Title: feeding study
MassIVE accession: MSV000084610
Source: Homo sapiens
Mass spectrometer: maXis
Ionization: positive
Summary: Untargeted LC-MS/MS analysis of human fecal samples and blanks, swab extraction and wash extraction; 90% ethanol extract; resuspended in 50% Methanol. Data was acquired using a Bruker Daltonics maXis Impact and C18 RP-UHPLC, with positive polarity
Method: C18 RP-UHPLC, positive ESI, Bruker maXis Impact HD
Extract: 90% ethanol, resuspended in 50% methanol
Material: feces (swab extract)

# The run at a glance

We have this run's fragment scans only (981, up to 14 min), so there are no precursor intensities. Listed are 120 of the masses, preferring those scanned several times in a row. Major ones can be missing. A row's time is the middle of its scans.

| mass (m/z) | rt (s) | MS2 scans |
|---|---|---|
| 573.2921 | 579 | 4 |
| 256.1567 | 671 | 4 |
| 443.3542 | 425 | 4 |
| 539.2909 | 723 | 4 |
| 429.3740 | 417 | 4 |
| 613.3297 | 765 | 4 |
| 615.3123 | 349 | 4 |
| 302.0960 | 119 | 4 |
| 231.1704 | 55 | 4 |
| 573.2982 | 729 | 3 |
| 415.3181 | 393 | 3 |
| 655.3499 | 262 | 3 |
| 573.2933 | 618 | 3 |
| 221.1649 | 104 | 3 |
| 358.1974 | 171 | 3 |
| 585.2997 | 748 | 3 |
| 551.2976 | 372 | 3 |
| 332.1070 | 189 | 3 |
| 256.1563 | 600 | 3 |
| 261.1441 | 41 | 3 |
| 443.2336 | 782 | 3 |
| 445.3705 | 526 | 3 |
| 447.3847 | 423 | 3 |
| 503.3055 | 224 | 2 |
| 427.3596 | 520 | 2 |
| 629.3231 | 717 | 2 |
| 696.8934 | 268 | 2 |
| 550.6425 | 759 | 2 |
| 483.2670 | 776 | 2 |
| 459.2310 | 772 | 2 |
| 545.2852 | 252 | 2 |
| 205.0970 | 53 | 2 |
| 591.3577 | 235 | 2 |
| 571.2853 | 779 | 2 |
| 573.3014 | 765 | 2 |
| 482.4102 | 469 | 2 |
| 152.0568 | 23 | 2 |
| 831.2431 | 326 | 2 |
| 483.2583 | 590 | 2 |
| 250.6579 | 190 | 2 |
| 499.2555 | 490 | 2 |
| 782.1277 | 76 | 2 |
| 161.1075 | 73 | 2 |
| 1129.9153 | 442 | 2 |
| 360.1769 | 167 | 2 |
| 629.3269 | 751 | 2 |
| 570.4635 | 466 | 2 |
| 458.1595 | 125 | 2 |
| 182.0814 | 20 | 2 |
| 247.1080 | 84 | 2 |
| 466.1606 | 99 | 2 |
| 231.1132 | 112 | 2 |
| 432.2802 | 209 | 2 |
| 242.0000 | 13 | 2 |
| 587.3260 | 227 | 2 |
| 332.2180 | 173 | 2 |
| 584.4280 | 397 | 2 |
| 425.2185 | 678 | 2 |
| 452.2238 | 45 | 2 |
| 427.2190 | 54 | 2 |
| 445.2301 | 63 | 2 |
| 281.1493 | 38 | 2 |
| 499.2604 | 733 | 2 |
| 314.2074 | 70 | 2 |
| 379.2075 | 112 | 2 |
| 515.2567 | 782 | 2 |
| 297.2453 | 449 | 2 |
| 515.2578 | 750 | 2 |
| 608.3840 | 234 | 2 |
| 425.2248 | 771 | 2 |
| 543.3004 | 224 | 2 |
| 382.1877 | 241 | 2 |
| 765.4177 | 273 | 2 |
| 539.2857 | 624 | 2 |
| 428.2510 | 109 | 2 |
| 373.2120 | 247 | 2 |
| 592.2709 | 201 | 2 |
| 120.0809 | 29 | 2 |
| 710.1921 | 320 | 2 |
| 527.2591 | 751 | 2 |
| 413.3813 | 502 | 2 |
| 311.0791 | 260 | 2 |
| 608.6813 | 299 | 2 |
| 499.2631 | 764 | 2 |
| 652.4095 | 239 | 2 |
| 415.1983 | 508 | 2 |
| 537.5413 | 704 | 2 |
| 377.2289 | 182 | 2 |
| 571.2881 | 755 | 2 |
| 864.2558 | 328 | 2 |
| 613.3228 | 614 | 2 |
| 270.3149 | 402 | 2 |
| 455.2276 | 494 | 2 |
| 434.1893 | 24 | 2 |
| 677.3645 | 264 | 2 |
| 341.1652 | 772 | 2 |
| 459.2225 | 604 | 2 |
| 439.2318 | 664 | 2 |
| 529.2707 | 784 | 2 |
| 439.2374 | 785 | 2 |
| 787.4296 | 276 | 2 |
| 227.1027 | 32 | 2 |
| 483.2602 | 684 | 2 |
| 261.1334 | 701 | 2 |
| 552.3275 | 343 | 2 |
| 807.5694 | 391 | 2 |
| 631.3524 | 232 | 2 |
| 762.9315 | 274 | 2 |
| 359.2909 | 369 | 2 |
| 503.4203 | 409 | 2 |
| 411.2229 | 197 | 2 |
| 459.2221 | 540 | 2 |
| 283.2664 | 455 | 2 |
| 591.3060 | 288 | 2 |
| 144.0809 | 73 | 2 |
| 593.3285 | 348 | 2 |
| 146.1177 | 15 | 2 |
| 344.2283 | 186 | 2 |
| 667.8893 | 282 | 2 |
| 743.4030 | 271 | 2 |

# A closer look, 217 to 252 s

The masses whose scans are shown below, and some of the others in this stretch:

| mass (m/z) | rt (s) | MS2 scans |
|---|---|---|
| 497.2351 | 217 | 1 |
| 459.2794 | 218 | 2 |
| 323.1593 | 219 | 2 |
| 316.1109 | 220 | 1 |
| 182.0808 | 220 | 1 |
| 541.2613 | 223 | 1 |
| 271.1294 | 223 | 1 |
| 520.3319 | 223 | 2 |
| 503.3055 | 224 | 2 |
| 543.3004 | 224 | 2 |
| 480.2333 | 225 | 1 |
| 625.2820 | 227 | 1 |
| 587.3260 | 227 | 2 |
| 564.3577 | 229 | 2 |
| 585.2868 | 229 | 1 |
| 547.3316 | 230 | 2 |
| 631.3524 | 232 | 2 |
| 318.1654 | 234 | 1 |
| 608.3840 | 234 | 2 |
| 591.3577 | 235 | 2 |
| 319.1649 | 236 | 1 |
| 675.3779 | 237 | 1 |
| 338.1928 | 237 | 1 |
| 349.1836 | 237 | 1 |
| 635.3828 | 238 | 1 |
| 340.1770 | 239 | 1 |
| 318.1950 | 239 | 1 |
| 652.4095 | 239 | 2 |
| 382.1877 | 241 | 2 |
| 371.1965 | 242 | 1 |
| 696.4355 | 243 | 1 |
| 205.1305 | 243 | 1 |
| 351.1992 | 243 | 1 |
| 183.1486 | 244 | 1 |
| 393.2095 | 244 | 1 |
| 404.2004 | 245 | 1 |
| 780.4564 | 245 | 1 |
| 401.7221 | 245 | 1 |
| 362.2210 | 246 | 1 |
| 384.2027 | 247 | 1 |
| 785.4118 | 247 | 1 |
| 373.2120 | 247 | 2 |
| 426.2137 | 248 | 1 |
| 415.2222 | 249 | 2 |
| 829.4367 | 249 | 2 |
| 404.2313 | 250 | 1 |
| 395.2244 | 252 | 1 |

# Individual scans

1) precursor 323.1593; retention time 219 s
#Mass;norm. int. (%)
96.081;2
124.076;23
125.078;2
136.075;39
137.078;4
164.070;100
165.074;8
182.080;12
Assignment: Ion formula probably C16H23N2O5+.
Peak formulas, by exact mass:
  182.080 C9H12NO3+
  164.070 C9H10NO2+
  136.075 C8H10NO+
  124.076 C7H10NO+

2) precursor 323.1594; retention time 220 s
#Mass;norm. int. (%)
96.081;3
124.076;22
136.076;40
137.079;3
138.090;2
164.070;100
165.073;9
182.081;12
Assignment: Ion formula probably C16H23N2O5+.
Peak formulas, by exact mass:
  182.081 C9H12NO3+
  164.070 C9H10NO2+
  136.076 C8H10NO+
  124.076 C7H10NO+

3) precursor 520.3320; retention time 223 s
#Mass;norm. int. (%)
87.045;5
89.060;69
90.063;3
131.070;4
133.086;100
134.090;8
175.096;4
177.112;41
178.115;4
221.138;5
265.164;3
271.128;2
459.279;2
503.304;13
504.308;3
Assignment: [M+NH4]+, C22H46O12, OCCOCCOCCOCCOCCOCCOCCOCCOCCOCCOCCO, undecaethylene glycol [level 2].
Peak formulas, by exact mass:
  503.304 C22H47O12+ (NH3 lost)
  221.138 C10H21O5+ (piece *CCOCCOCCOCCOCCO)
  177.112 C8H17O4+ (piece *CCOCCOCCOCCO)
  175.096 C8H15O4+
  133.086 C6H13O3+ (piece *CCOCCOCCO)
  131.070 C6H11O3+
  89.060 C4H9O2+ (piece *CCOCCO)
  87.045 C4H7O2+

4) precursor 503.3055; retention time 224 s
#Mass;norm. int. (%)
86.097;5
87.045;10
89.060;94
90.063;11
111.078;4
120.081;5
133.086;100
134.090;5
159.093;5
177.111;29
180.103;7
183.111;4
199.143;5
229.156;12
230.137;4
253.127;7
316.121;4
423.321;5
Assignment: Appears at about the same time as scan 3, and together they fit one molecule, C22H46O12, as [M+NH4]+ there and [M+H]+ here. undecaethylene glycol, OCCOCCOCCOCCOCCOCCOCCOCCOCCOCCOCCO; C22H46O12, [M+H]+. No standard was run.
Ranked candidates for C22H46O12 [M+H]+:
  undecaethylene glycol, OCCOCCOCCOCCOCCOCCOCCOCCOCCOCCOCCO, p=0.91
  not listed, p=0.09
Peak formulas, by exact mass:
  253.127 C10H21O7+
  177.111 C8H17O4+ (piece *CCOCCOCCOCCO)
  133.086 C6H13O3+ (piece *CCOCCOCCO)
  89.060 C4H9O2+ (piece *CCOCCO)
  87.045 C4H7O2+

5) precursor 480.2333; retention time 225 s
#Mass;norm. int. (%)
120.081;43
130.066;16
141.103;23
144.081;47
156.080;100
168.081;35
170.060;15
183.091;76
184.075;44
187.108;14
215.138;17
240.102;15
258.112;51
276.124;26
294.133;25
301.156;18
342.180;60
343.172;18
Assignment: Small ions: 144.081 C10H10N+, 141.103 C7H13N2O+, 130.066 C9H8N+, 120.081 C8H10N+. No formula scored well. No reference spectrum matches.

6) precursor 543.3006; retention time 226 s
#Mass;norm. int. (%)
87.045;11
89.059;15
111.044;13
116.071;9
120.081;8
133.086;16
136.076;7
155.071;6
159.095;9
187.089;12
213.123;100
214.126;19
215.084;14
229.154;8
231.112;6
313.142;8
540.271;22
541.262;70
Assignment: Ion formula probably C24H47O13+. This ion alone may not settle the call. Much of the strong signal is not assigned to this ion.

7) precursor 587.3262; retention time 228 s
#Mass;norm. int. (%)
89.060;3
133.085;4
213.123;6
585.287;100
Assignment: Composition C26H51O14+; not identified further. This scan alone may not settle the call. Much of the strong signal is not assigned to this ion.

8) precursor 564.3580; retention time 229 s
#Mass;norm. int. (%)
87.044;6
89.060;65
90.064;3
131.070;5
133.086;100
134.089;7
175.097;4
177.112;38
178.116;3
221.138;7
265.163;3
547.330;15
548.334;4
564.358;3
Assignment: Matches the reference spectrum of dodecaethylene glycol. Formula C24H50O13, ion [M+NH4]+, structure OCCOCCOCCOCCOCCOCCOCCOCCOCCOCCOCCOCCO.
Peak formulas, by exact mass:
  564.358 C24H54NO13+ (precursor)
  547.330 C24H51O13+ (NH3 lost)
  265.163 C12H25O6+ (piece *CCOCCOCCOCCOCCOCCO)
  221.138 C10H21O5+ (piece *CCOCCOCCOCCOCCO)
  177.112 C8H17O4+ (piece *CCOCCOCCOCCO)
  175.097 C8H15O4+
  133.086 C6H13O3+ (piece *CCOCCOCCO)
  131.070 C6H11O3+
  89.060 C4H9O2+ (piece *CCOCCO)
  87.044 C4H7O2+

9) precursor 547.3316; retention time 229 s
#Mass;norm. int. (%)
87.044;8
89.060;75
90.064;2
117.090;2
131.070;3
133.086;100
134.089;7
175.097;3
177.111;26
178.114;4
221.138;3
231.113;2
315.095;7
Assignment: Appears at about the same time as scan 8, and the two masses fit one molecule, C24H50O13, as [M+NH4]+ there and [M+H]+ here. Likely dodecaethylene glycol, OCCOCCOCCOCCOCCOCCOCCOCCOCCOCCOCCOCCO (C24H50O13, [M+H]+).
Ranked candidates for C24H50O13 [M+H]+:
  dodecaethylene glycol, OCCOCCOCCOCCOCCOCCOCCOCCOCCOCCOCCOCCO, p=0.82
  not listed, p=0.18
Peak formulas, by exact mass:
  177.111 C8H17O4+ (piece *CCOCCOCCOCCO)
  133.086 C6H13O3+ (piece *CCOCCOCCO)
  89.060 C4H9O2+ (piece *CCOCCO)
  87.044 C4H7O2+

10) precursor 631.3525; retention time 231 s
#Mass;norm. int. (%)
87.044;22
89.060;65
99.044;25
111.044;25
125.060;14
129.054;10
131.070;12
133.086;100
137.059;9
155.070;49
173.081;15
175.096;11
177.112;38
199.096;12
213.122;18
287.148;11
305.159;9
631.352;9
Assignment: Likely formula C28H54O15 ([M+H]+, ion C28H55O15+).
Ranked candidates for C28H54O15 [M+H]+:
  OCCOCCOCCOCCOCCOCCOC1COC2C(OCCOCCOCCOCCOCCO)COC12 (in silico), p=0.05
  O=C(O)CCCCC(=O)OCCOCCOCCOCCOCCOCCOCCOCCOCCOCCOCCO, p=0.04
  O=C(CCCCC(=O)OCCOCCOCCOCCOCCOCCO)OCCOCCOCCOCCOCCO (in silico), p=0.03
  not listed, p=0.88
Peak formulas, by exact mass:
  631.352 C28H55O15+ (precursor)
  305.159 C14H25O7+
  287.148 C14H23O6+
  199.096 C10H15O4+
  177.112 C8H17O4+
  175.096 C8H15O4+
  173.081 C8H13O4+
  155.070 C8H11O3+
  137.059 C8H9O2+
  133.086 C6H13O3+
  131.070 C6H11O3+
  129.054 C6H9O3+
  125.060 C7H9O2+
  111.044 C6H7O2+
  99.044 C5H7O2+
  89.060 C4H9O2+
  87.044 C4H7O2+

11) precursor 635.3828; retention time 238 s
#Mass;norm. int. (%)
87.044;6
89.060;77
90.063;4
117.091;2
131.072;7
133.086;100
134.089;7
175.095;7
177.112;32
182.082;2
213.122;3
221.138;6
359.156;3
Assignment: Likely HO-PEG14-OH, OCCOCCOCCOCCOCCOCCOCCOCCOCCOCCOCCOCCOCCOCCO (C28H58O15, [M+H]+).
Ranked candidates for C28H58O15 [M+H]+:
  HO-PEG14-OH, OCCOCCOCCOCCOCCOCCOCCOCCOCCOCCOCCOCCOCCOCCO, p=0.81
  not listed, p=0.19
Peak formulas, by exact mass:
  221.138 C10H21O5+ (piece *CCOCCOCCOCCOCCO)
  177.112 C8H17O4+ (piece *CCOCCOCCOCCO)
  175.095 C8H15O4+
  133.086 C6H13O3+ (piece *CCOCCOCCO)
  131.072 C6H11O3+
  89.060 C4H9O2+ (piece *CCOCCO)
  87.044 C4H7O2+

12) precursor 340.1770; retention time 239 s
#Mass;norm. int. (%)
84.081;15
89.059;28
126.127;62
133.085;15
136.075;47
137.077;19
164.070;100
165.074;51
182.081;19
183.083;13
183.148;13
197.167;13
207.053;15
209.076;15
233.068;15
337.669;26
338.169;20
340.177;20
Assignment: Small ions: 126.127 C8H16N+, 89.059 C4H9O2+, 84.081 C5H10N+. No formula scored well. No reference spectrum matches.

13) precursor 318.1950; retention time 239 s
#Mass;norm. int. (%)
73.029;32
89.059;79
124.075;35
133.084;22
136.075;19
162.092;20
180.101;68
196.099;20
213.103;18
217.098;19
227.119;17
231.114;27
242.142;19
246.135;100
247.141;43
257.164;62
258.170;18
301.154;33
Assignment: Small ions: 89.059 C4H9O2+, 73.029 C3H5O2+. No formula scored well. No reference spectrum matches.

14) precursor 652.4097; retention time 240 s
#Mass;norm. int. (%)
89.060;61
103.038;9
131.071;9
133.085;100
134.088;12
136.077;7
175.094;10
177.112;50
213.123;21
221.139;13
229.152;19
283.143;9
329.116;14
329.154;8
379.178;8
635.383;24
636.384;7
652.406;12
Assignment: Comes out with scan 11, and the two masses fit one molecule, C28H58O15, as [M+H]+ there and [M+NH4]+ here. Likely HO-PEG14-OH, OCCOCCOCCOCCOCCOCCOCCOCCOCCOCCOCCOCCOCCOCCO (C28H58O15, [M+NH4]+).
Ranked candidates for C28H58O15 [M+NH4]+:
  HO-PEG14-OH, OCCOCCOCCOCCOCCOCCOCCOCCOCCOCCOCCOCCOCCOCCO, p=0.82
  not listed, p=0.18
Peak formulas, by exact mass:
  652.406 C28H62NO15+ (precursor)
  635.383 C28H59O15+ (NH3 lost)
  329.154 C23H21O2+
  221.139 C10H21O5+ (piece *CCOCCOCCOCCOCCO)
  177.112 C8H17O4+ (piece *CCOCCOCCOCCO)
  133.085 C6H13O3+ (piece *CCOCCOCCO)
  131.071 C6H11O3+
  103.038 C4H7O3+
  89.060 C4H9O2+ (piece *CCOCCO)

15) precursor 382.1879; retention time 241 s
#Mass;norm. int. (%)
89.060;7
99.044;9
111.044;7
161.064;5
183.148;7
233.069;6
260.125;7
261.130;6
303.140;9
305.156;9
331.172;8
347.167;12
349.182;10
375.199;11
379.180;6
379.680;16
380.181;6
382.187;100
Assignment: Small ions: 89.060 C4H9O2+. No formula scored well. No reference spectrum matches.

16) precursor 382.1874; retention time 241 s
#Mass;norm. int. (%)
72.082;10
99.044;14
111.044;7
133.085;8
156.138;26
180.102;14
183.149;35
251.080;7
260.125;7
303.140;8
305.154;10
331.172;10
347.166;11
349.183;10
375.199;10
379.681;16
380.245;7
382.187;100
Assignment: Small ions: 72.082 C4H10N+. No formula scored well. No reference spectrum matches.

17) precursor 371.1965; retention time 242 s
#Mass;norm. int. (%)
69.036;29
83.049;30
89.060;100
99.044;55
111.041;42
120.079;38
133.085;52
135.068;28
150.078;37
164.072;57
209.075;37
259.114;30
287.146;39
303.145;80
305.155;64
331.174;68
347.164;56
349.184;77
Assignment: Ion formula probably C21H27N2O4+.
Peak formulas, by exact mass:
  164.072 C9H10NO2+
  99.044 C5H7O2+
  83.049 C5H7O+

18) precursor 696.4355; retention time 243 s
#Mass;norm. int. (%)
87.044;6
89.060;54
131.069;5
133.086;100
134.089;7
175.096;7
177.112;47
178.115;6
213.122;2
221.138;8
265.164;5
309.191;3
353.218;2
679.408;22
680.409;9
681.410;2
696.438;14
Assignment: Likely HO-PEG15-OH, OCCOCCOCCOCCOCCOCCOCCOCCOCCOCCOCCOCCOCCOCCOCCO (C30H62O16, [M+NH4]+).
Ranked candidates for C30H62O16 [M+NH4]+:
  HO-PEG15-OH, OCCOCCOCCOCCOCCOCCOCCOCCOCCOCCOCCOCCOCCOCCOCCO, p=0.76
  not listed, p=0.24
Peak formulas, by exact mass:
  696.438 C30H66NO16+ (precursor)
  679.408 C30H63O16+ (NH3 lost)
  265.164 C12H25O6+ (piece *CCOCCOCCOCCOCCOCCO)
  221.138 C10H21O5+ (piece *CCOCCOCCOCCOCCO)
  177.112 C8H17O4+ (piece *CCOCCOCCOCCO)
  175.096 C8H15O4+
  133.086 C6H13O3+ (piece *CCOCCOCCO)
  131.069 C6H11O3+
  89.060 C4H9O2+ (piece *CCOCCO)
  87.044 C4H7O2+

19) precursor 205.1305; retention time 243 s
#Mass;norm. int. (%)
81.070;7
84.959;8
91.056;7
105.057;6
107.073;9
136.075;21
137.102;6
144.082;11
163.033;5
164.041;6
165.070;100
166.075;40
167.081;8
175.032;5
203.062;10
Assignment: Ion formula probably C10H18N2NaO+. This ion alone may not settle the call. Much of the strong signal is not assigned to this ion.

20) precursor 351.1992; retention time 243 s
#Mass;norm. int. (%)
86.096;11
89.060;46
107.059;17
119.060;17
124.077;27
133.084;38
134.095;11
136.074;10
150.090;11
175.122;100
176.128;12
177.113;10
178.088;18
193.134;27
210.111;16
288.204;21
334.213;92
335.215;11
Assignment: Small ions: 124.077 C7H10NO+, 89.060 C4H9O2+, 86.096 C5H12N+. No formula scored well. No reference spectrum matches.

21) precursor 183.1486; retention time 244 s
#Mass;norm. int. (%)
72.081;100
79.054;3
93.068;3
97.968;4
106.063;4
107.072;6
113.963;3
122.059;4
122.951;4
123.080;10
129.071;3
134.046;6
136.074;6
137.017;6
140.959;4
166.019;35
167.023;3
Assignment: Composition C10H19N2O+; not identified further. This scan alone may not settle the call.
Peak formulas, by exact mass:
  123.080 C8H11O+ (C2H8N2 lost)
  72.081 C4H10N+

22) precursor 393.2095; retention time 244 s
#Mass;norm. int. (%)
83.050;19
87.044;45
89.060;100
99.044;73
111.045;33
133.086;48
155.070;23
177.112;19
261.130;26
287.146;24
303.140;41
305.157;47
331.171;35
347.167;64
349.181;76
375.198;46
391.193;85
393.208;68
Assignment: [M+Na]+ of C16H34O9; best candidate, uncertain: Octaethylene glycol, OCCOCCOCCOCCOCCOCCOCCOCCO.
Peak formulas, by exact mass:
  393.208 C16H34NaO9+ (precursor)
  375.198 C16H32NaO8+ (H2O lost)
  349.181 C14H30NaO8+ (C2H4O lost)
  347.167 C14H28NaO8+ (C2H6O lost)
  331.171 C14H28NaO7+ (C2H6O2 lost)
  305.157 C12H26NaO7+ (C4H8O2 lost)
  303.140 C12H24NaO7+ (C4H10O2 lost)
  287.146 C12H24NaO6+
  261.130 C10H22NaO6+
  177.112 C8H17O4+
  155.070 C8H11O3+
  133.086 C6H13O3+
  111.045 C6H7O2+
  99.044 C5H7O2+
  89.060 C4H9O2+
  87.044 C4H7O2+
  83.050 C5H7O+

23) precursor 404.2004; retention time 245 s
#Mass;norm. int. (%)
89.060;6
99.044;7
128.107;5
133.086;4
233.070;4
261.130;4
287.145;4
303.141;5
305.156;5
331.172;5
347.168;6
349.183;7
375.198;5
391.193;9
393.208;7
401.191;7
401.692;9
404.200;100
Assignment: Small ions: 89.060 C4H9O2+. No formula scored well. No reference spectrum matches.

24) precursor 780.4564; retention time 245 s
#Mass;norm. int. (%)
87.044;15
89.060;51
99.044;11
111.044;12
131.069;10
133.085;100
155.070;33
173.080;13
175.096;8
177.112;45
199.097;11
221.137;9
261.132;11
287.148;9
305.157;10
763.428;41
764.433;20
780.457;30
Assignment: Precursor loses NH3 to 763.428. Small ions: 89.060 C4H9O2+, 87.044 C4H7O2+. No formula scored well. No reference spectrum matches.

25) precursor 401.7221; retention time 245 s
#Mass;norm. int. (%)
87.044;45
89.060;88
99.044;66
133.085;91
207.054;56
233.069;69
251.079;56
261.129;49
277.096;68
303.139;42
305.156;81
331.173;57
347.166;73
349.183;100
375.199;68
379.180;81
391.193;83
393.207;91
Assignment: Small ions: 89.060 C4H9O2+, 87.044 C4H7O2+. No formula scored well. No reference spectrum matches.

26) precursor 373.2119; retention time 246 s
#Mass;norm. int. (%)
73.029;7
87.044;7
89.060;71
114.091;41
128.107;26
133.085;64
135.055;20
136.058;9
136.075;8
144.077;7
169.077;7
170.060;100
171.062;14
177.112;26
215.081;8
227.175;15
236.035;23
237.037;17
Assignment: Ion formula probably C21H29N2O4+.
Peak formulas, by exact mass:
  227.175 C12H23N2O2+
  215.081 C12H11N2O2+
  170.060 C11H8NO+
  169.077 C11H9N2+
  136.075 C8H10NO+
  135.055 C7H7N2O+
  128.107 C7H14NO+
  114.091 C6H12NO+
  87.044 C4H7O2+
  73.029 C3H5O2+

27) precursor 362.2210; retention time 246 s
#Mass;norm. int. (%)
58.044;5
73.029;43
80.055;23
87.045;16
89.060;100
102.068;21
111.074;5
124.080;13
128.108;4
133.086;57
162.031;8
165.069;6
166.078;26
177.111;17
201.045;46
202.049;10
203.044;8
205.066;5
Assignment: Small ions: 89.060 C4H9O2+, 87.045 C4H7O2+, 73.029 C3H5O2+. No formula scored well. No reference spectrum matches.

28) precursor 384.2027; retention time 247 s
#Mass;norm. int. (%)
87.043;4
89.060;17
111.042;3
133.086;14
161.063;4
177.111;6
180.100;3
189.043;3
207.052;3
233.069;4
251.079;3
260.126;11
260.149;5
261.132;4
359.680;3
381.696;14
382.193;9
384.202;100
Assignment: Small ions: 89.060 C4H9O2+, 87.043 C4H7O2+. No formula scored well. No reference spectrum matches.

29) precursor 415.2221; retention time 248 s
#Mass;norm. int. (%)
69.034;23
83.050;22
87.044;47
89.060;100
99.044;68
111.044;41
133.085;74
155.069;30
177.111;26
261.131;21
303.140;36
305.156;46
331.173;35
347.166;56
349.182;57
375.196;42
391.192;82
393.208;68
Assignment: Small ions: 89.060 C4H9O2+, 87.044 C4H7O2+. No formula scored well. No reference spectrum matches.

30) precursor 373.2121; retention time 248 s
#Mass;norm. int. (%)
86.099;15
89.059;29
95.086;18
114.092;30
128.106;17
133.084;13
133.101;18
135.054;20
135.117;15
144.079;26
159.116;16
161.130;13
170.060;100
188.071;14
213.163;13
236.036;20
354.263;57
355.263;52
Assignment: Small ions: 135.117 C10H15+, 133.101 C10H13+, 114.092 C6H12NO+, 95.086 C7H11+, 89.059 C4H9O2+. No formula scored well. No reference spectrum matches.

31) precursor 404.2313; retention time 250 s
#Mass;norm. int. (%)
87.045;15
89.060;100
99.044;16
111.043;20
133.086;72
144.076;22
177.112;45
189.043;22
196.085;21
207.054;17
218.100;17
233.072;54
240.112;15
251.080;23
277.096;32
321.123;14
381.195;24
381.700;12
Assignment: Small ions: 89.060 C4H9O2+, 87.045 C4H7O2+. No formula scored well. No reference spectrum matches.

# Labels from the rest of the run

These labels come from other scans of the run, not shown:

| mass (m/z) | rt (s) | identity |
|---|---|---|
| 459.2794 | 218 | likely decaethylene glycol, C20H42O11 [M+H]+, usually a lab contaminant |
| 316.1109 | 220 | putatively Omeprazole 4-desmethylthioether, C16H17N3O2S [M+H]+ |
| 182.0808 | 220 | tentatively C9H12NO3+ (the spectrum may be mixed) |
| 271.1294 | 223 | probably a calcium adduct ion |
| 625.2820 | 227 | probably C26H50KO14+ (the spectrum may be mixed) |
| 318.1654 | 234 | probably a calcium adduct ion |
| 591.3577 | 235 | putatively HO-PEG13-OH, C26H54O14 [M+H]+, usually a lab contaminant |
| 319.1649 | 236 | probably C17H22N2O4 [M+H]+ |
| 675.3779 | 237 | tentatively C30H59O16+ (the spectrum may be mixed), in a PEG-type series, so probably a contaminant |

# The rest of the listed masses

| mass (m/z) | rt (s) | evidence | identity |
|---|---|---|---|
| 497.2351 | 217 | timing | probably [M+K]+ of the molecule that gives 459.2794 (likely decaethylene glycol), usually a lab contaminant |
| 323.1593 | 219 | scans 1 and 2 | tentatively C16H23N2O5+ |
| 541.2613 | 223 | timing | probably [M+K]+ of the molecule that gives 503.3055 (undecaethylene glycol), usually a lab contaminant |
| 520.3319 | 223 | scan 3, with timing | probably [M+NH4]+ of the molecule that gives 503.3055 (undecaethylene glycol), usually a lab contaminant |
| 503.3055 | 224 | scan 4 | undecaethylene glycol, C22H46O12 [M+H]+, usually a lab contaminant |
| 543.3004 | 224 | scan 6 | tentatively C24H47O13+ (the spectrum may be mixed), in a PEG-type series, so probably a contaminant |
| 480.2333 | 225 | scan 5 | unknown |
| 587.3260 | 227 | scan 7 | probably C26H51O14+ (the spectrum may be mixed), in a PEG-type series, so probably a contaminant |
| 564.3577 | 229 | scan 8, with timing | probably [M+NH4]+ of the molecule that gives 547.3316 (likely dodecaethylene glycol), usually a lab contaminant |
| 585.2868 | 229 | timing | probably [M+K]+ of the molecule that gives 547.3316 (likely dodecaethylene glycol), usually a lab contaminant |
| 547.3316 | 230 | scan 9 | likely dodecaethylene glycol, C24H50O13 [M+H]+, usually a lab contaminant |
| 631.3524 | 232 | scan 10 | probably C28H54O15 [M+H]+, in a PEG-type series, so probably a contaminant |
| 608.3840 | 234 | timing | probably [M+NH4]+ of the molecule that gives 591.3577 (putatively HO-PEG13-OH), usually a lab contaminant |
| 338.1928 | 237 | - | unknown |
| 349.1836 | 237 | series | likely an ethoxylated polymer, one of a series 44.026 Da apart in neutral mass |
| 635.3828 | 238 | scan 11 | likely HO-PEG14-OH, C28H58O15 [M+H]+, usually a lab contaminant |
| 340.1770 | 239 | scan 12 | unknown |
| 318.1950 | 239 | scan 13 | unknown |
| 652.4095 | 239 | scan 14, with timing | probably [M+NH4]+ of the molecule that gives 635.3828 (likely HO-PEG14-OH), usually a lab contaminant |
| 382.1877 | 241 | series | likely an ethoxylated polymer, one of a series 44.026 Da apart in neutral mass |
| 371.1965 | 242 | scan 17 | tentatively C21H27N2O4+ |
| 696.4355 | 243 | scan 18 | likely HO-PEG15-OH, C30H62O16 [M+NH4]+, usually a lab contaminant |
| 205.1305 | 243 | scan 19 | tentatively C10H18N2NaO+ (the spectrum may be mixed) |
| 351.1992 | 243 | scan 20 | unknown |
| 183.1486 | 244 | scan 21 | probably C10H19N2O+ |
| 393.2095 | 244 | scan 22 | tentatively Octaethylene glycol, C16H34O9 [M+Na]+, usually a lab contaminant |
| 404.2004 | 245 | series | likely an ethoxylated polymer, one of a series 44.026 Da apart in neutral mass |
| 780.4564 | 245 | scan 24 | unknown |
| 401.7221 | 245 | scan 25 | unknown |
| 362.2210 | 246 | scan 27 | unknown |
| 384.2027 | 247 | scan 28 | unknown |
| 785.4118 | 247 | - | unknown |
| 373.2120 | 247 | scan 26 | tentatively C21H29N2O4+ |
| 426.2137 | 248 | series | likely an ethoxylated polymer, one of a series 44.026 Da apart in neutral mass |
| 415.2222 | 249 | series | likely an ethoxylated polymer, one of a series 44.026 Da apart in neutral mass |
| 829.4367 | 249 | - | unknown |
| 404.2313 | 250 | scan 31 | unknown |
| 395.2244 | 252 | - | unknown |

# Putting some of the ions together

- At 218 s, 2 masses probably come from one molecule, likely decaethylene glycol (C20H42O11), usually a lab contaminant: 459.2794 [M+H]+ and 497.2351 [M+K]+.
- At 224 s, 3 masses probably come from one molecule, undecaethylene glycol (C22H46O12), usually a lab contaminant: 503.3055 [M+H]+, 520.3319 [M+NH4]+ and 541.2613 [M+K]+.
- At 230 s, 3 masses probably come from one molecule, likely dodecaethylene glycol (C24H50O13), usually a lab contaminant: 547.3316 [M+H]+, 564.3577 [M+NH4]+ and 585.2868 [M+K]+.
- At 235 s, 2 masses probably come from one molecule, putatively HO-PEG13-OH (C26H54O14), usually a lab contaminant: 591.3577 [M+H]+ and 608.3840 [M+NH4]+.
- At 238 s, 2 masses probably come from one molecule, likely HO-PEG14-OH (C28H58O15), usually a lab contaminant: 635.3828 [M+H]+ and 652.4095 [M+NH4]+.